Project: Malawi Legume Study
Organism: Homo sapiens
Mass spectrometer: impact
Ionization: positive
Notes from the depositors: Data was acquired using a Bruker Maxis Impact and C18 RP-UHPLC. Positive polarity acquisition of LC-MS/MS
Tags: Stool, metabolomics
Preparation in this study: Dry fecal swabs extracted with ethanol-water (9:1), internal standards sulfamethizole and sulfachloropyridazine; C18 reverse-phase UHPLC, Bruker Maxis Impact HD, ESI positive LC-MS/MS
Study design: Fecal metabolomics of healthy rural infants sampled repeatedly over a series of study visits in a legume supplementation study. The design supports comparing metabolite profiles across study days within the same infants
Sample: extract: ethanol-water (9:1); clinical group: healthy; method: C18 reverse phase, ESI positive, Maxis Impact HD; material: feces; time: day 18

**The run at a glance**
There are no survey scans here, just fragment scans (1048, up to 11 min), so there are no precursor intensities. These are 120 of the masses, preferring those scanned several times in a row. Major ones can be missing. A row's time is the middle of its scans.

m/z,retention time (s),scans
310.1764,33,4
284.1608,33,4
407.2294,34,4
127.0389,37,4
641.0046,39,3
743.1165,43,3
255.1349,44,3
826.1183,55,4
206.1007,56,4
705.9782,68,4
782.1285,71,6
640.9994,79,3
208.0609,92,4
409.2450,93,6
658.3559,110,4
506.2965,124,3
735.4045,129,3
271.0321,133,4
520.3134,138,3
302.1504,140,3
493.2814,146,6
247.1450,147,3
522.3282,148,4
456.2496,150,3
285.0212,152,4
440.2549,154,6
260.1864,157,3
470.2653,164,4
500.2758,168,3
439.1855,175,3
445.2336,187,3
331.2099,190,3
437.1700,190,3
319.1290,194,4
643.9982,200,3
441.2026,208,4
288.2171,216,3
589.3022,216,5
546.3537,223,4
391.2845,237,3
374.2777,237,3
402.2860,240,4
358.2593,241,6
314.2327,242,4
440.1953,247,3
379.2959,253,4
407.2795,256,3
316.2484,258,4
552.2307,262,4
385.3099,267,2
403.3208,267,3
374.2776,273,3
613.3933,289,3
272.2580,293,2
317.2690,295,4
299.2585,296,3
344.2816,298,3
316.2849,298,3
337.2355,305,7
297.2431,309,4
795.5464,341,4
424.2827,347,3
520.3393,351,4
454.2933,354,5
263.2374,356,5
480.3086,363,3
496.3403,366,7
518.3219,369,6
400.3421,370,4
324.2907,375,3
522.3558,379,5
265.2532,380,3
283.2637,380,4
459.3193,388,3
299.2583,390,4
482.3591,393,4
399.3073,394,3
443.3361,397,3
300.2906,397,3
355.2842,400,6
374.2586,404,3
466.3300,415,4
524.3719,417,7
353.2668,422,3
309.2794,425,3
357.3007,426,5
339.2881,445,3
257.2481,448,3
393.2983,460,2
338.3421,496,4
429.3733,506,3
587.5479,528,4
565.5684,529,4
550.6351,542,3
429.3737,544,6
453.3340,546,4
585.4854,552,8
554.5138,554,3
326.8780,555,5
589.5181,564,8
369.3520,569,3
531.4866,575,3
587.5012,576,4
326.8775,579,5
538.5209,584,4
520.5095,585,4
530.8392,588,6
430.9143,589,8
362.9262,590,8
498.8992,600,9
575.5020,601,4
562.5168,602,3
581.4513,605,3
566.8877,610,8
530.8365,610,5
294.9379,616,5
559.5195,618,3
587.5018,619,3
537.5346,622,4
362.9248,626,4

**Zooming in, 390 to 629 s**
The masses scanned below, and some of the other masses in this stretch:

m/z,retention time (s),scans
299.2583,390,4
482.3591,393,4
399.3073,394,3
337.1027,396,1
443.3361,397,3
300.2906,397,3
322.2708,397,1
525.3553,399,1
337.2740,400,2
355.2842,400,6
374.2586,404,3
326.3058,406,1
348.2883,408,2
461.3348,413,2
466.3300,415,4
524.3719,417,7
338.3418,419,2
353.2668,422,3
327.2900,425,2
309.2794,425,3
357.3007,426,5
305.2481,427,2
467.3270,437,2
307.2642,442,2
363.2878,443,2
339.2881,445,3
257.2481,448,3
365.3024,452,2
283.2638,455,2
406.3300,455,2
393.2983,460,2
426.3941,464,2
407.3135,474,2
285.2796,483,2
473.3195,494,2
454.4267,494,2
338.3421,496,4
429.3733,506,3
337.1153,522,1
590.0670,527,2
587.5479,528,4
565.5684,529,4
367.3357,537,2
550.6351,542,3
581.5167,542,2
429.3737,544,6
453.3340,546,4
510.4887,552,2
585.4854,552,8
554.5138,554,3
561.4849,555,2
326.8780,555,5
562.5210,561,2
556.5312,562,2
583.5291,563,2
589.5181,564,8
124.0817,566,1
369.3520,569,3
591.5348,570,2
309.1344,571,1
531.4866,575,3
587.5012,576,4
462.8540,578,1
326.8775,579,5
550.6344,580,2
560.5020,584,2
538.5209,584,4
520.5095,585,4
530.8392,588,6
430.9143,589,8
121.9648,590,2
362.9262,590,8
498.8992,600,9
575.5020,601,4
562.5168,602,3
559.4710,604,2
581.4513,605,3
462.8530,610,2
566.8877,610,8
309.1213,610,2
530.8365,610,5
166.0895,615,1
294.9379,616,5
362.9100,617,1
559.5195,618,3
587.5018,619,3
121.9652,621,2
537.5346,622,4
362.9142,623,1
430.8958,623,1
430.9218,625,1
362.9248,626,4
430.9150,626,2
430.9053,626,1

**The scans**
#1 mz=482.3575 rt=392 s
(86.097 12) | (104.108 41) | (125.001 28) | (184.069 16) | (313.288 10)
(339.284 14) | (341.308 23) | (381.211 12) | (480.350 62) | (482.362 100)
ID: The ion is C24H53NO6P+. This scan alone may not settle the call.

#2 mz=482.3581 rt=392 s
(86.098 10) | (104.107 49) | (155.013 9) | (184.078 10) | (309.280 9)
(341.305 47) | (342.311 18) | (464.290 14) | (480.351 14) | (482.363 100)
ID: The ion is C24H53NO6P+. This scan alone may not settle the call.

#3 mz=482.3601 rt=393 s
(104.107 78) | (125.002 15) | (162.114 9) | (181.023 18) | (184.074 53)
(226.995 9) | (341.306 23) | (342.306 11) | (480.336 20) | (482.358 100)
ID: Probably LPC O-16:0, C24H52NO6P, as [M+H]+. This scan alone may not settle the call.
Peak formulas, by exact mass: 104.107 C5H14NO+; 162.114 C7H16NO3+; 184.074 C5H15NO4P+; 341.306 C21H41O3+; 482.358 C24H53NO6P+ precursor

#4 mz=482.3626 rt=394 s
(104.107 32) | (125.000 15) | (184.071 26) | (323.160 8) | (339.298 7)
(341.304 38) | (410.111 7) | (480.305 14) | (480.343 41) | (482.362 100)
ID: The ion is C24H53NO6P+. This scan alone may not settle the call.

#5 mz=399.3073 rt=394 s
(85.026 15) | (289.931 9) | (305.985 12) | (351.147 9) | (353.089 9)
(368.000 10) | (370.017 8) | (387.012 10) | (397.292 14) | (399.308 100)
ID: Best ion formula, uncertain: C21H44NaO5+. This ion alone may not settle the call.

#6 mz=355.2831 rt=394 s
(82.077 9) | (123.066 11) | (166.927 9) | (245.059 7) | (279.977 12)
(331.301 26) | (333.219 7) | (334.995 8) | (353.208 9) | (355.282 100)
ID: Best ion formula, uncertain: C21H39O4+. This scan alone may not settle the call.

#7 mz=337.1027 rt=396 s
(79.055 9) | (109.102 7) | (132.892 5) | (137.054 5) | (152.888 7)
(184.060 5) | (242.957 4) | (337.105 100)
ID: Best ion formula, uncertain: C18H18NaO5+. This ion alone may not settle the call.

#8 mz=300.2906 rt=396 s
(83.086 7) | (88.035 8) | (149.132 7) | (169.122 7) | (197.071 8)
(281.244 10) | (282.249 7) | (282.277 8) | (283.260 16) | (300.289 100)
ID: The ion is C18H38NO2+.

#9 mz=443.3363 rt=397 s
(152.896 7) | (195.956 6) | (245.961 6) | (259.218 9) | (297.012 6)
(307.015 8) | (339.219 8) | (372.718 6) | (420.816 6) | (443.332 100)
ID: Best ion formula, uncertain: C23H48NaO6+. This ion alone may not settle the call.

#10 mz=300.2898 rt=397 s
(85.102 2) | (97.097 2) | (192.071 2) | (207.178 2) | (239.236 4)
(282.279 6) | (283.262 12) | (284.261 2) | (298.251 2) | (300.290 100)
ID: Ion C18H38NO2+, likely [M+H]+ of C18H37NO2; structure open.
Peak formulas, by exact mass: 85.102 C6H13+; 239.236 C16H31O+ loss of C2H7NO; 282.279 C18H36NO+ loss of H2O; 283.262 C18H35O2+ loss of NH3; 284.261 C17H34NO2+ loss of CH4; 300.290 C18H38NO2+ precursor
Structure candidates for C18H37NO2 [M+H]+, most likely first: 10% Palmitoylethanolamide, CCCCCCCCCCCCCCCC(=O)NCCO; 3% N-(3-hydroxypropyl)pentadecanamide, CCCCCCCCCCCCCCC(=O)NCCCO; 87% something else

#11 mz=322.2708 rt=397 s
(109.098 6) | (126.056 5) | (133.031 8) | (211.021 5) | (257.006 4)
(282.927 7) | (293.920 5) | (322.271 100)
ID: Appears at about the same time as scan 10, and together they fit one molecule, C18H37NO2, as [M+H]+ there and [M+Na]+ here. The ion is then C18H37NNaO2+.

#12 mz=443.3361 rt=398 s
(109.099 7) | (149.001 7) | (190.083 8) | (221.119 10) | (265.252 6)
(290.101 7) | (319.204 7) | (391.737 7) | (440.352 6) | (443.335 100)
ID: Best ion formula, uncertain: C23H48NaO6+. This ion alone may not settle the call.

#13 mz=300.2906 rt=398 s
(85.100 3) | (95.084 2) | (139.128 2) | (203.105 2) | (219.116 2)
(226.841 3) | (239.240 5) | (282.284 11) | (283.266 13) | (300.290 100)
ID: The ion is C18H38NO2+. This scan alone may not settle the call.

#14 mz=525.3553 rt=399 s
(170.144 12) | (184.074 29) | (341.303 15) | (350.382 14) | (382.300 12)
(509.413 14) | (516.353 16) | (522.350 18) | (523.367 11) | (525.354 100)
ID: Unassigned.

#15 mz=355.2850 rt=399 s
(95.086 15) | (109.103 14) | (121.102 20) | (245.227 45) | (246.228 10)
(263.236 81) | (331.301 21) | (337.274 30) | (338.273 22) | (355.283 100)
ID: Probably MG 18:2, C21H38O4, as [M+H]+.
Peak formulas, by exact mass: 95.086 C7H11+; 121.102 C9H13+; 245.227 C18H29+; 263.236 C18H31O+ loss of C3H8O3; 337.274 C21H37O3+ loss of H2O; 355.283 C21H39O4+ precursor

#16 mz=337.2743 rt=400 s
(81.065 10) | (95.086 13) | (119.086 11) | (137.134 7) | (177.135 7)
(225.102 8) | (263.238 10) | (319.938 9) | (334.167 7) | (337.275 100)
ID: The ion is C21H37O3+.

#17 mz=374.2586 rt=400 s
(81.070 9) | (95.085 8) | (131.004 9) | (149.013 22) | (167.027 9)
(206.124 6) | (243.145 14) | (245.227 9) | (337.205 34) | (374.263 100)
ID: Fragments with one fitting formula: 95.085 C7H11+, 81.070 C6H9+.

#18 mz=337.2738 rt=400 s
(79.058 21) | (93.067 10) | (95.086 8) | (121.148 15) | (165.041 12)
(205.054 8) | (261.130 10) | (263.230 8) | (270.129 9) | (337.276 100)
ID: The ion is C21H37O3+. This scan alone may not settle the call.

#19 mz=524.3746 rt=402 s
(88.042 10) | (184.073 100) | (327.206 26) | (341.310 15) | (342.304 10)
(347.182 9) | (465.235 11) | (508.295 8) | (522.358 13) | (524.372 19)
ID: The ion is C26H55NO7P+. This scan alone may not settle the call.
Peak formulas, by exact mass: 184.073 C5H15NO4P+; 524.372 C26H55NO7P+ precursor

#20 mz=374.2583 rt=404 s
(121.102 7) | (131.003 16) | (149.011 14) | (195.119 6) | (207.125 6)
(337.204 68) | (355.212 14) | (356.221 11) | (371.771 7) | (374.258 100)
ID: Fragments with one fitting formula: 121.102 C9H13+.

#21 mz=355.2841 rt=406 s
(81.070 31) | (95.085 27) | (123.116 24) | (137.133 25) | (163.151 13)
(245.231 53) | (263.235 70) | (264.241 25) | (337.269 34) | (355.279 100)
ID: Fragments with one fitting formula: 137.133 C10H17+, 123.116 C9H15+, 95.085 C7H11+, 81.070 C6H9+.

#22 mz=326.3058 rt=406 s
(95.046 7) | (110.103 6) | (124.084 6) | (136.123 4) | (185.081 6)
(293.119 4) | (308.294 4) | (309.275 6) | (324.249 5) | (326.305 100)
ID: The ion is C20H40NO2+.

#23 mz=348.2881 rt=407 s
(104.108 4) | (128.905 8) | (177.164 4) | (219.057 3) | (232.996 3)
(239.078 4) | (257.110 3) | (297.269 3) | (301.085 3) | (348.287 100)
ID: Best ion formula, uncertain: C22H38NO2+. This scan alone may not settle the call.

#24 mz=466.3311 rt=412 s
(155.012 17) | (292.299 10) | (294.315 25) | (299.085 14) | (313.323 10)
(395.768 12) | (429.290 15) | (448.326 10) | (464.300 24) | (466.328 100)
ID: Best ion formula, uncertain: C23H49NO6P+. This scan alone may not settle the call.

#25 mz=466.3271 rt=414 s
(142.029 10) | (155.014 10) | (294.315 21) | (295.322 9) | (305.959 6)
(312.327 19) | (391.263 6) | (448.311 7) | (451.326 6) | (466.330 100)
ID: The ion is C23H49NO6P+. This scan alone may not settle the call.

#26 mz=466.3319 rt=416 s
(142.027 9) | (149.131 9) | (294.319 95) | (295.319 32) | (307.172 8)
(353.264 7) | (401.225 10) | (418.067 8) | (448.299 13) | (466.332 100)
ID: The ion is C23H49NO6P+. This scan alone may not settle the call.

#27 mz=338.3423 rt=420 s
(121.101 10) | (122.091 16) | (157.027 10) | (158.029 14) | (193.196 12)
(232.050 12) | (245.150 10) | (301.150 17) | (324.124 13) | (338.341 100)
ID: Best ion formula, uncertain: C22H44NO+. This scan alone may not settle the call.

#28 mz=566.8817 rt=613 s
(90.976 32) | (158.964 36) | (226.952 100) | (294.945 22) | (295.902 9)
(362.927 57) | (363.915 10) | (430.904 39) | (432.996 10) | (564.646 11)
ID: Likely inorganic or metal-containing ion. This scan alone may not settle the call.

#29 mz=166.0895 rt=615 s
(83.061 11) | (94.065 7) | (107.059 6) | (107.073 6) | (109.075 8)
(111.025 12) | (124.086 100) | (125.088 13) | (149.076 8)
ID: No annotation.

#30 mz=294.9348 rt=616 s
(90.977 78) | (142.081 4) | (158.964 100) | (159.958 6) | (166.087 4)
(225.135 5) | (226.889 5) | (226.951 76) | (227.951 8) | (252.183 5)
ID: Likely inorganic or metal-containing ion.

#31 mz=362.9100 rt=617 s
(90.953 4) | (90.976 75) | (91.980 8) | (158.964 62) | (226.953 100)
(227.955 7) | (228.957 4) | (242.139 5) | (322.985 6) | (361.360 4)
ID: Likely inorganic or metal-containing ion.

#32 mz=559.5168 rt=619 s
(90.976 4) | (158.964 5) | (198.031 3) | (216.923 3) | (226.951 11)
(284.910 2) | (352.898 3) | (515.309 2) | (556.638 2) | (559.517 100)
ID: Best ion formula, uncertain: C34H68N2NaO2+. This ion alone may not settle the call.

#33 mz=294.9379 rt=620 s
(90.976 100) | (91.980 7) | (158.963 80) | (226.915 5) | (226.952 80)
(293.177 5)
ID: Likely salt cluster ion.

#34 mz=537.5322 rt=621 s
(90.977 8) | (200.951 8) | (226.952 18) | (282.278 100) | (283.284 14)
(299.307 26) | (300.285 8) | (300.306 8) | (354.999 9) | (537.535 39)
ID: Ion C34H69N2O2+, likely [M+H]+ of C34H68N2O2; structure open. This scan alone may not settle the call.
Peak formulas, by exact mass: 282.278 C18H36NO+; 299.307 C18H39N2O+; 537.535 C34H69N2O2+ precursor
Structure candidates for C34H68N2O2 [M+H]+, most likely first: 26% N-[2-(hexadecanoylamino)ethyl]hexadecanamide, CCCCCCCCCCCCCCCC(=O)NCCNC(=O)CCCCCCCCCCCCCCC; 6% 2-hexyl-N-[2-(2-hexyldecanoylamino)ethyl]decanamide, CCCCCCCCC(CCCCCC)C(=O)NCCNC(=O)C(CCCCCC)CCCCCCCC; 68% something else

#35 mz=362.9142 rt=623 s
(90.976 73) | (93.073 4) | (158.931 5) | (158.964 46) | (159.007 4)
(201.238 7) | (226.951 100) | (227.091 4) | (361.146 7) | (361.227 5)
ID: Likely inorganic or metal-containing ion.

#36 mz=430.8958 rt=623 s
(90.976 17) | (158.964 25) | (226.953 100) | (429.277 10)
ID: Likely inorganic or metal-containing ion.

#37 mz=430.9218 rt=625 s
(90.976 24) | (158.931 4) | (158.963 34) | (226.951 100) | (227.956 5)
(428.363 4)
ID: Likely inorganic or metal-containing ion.

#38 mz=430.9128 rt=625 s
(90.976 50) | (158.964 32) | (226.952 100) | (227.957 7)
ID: Likely salt cluster ion.

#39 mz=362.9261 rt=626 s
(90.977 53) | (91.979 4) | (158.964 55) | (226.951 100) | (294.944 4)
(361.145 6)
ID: Likely salt cluster ion.

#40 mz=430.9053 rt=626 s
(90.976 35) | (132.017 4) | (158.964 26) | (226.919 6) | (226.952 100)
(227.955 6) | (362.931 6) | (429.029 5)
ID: Likely inorganic or metal-containing ion.

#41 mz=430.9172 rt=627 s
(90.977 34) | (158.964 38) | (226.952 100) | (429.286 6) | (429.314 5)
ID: Likely salt cluster ion.

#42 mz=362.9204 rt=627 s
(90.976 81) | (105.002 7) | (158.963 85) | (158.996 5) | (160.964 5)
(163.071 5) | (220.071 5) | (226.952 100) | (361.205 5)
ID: Likely inorganic or metal-containing ion.

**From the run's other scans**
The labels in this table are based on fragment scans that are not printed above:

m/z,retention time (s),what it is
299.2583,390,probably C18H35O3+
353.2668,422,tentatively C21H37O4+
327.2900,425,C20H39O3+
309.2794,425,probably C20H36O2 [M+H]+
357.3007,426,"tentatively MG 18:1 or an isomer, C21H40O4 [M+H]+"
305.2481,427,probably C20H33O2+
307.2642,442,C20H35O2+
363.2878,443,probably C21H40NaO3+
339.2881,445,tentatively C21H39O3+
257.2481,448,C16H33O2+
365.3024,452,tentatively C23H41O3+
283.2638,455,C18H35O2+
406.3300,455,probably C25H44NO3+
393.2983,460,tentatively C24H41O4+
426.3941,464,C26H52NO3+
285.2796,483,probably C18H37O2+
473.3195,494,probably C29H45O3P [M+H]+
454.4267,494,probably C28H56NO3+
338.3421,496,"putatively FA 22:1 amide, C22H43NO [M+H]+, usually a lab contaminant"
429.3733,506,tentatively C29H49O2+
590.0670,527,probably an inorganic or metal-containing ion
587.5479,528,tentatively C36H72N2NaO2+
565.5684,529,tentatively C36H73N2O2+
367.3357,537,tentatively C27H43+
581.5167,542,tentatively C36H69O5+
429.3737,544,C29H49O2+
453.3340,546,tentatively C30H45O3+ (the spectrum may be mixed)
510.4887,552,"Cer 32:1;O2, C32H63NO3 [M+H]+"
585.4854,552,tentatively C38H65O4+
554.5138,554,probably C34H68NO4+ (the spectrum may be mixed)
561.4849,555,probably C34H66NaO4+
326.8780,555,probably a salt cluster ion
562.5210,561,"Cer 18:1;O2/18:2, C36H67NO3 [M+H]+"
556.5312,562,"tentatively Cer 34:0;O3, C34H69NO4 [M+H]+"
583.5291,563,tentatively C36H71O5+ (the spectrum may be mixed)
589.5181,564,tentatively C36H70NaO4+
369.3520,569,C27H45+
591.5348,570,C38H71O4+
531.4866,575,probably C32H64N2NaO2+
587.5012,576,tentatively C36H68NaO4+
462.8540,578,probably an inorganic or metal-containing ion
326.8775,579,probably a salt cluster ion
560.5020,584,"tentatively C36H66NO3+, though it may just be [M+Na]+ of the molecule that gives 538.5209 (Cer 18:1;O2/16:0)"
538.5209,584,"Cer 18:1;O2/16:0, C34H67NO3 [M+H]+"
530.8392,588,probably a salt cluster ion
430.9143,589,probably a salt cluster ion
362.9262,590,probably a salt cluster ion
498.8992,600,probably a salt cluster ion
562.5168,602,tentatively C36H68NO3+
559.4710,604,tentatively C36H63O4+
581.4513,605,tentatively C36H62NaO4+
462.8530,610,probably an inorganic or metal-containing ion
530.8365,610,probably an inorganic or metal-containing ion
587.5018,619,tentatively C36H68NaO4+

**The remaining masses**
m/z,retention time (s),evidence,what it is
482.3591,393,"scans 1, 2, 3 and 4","likely LPC O-16:0, C24H52NO6P [M+H]+"
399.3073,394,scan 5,tentatively C21H44NaO5+
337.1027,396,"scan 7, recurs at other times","tentatively C18H18NaO5+ (perhaps background, or a peak's tail)"
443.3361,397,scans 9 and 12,tentatively C23H48NaO6+
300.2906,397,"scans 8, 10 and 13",probably C18H37NO2 [M+H]+
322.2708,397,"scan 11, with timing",probably [M+Na]+ of the molecule that gives 300.2906 (C18H37NO2)
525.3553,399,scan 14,no label
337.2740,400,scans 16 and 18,probably C21H37O3+
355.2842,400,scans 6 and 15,"likely MG 18:2, C21H38O4 [M+H]+"
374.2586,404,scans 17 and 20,no label
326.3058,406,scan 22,probably C20H40NO2+
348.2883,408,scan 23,tentatively C22H38NO2+
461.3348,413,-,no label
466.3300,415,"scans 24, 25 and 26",tentatively C23H49NO6P+
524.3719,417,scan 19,probably C26H55NO7P+
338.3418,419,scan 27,tentatively C22H44NO+
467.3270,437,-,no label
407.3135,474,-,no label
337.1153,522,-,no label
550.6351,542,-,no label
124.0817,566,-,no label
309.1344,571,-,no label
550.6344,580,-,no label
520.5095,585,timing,probably [M+H-H2O]+ of the molecule that gives 538.5209 (Cer 18:1;O2/16:0)
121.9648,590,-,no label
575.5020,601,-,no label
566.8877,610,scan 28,probably an inorganic or metal-containing ion
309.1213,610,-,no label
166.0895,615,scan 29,no label
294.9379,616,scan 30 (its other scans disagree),probably an inorganic or metal-containing ion
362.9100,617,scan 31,probably an inorganic or metal-containing ion
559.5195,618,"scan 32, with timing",probably [M+Na]+ of the molecule that gives 537.5346 (C34H68N2O2)
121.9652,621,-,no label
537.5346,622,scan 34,probably C34H68N2O2 [M+H]+
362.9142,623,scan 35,probably an inorganic or metal-containing ion
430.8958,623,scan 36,probably an inorganic or metal-containing ion
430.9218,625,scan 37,probably an inorganic or metal-containing ion
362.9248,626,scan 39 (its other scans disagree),probably a salt cluster ion
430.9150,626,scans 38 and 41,probably a salt cluster ion
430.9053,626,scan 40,probably an inorganic or metal-containing ion

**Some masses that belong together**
- At 397 s, 2 masses probably come from one molecule, C18H37NO2: 300.2906 [M+H]+ and 322.2708 [M+Na]+.
- At 584 s, 2 masses probably come from one molecule, Cer 18:1;O2/16:0 (C34H67NO3): 538.5209 [M+H]+ and 520.5095 [M+H-H2O]+.
- At 622 s, 2 masses probably come from one molecule, C34H68N2O2: 537.5346 [M+H]+ and 559.5195 [M+Na]+.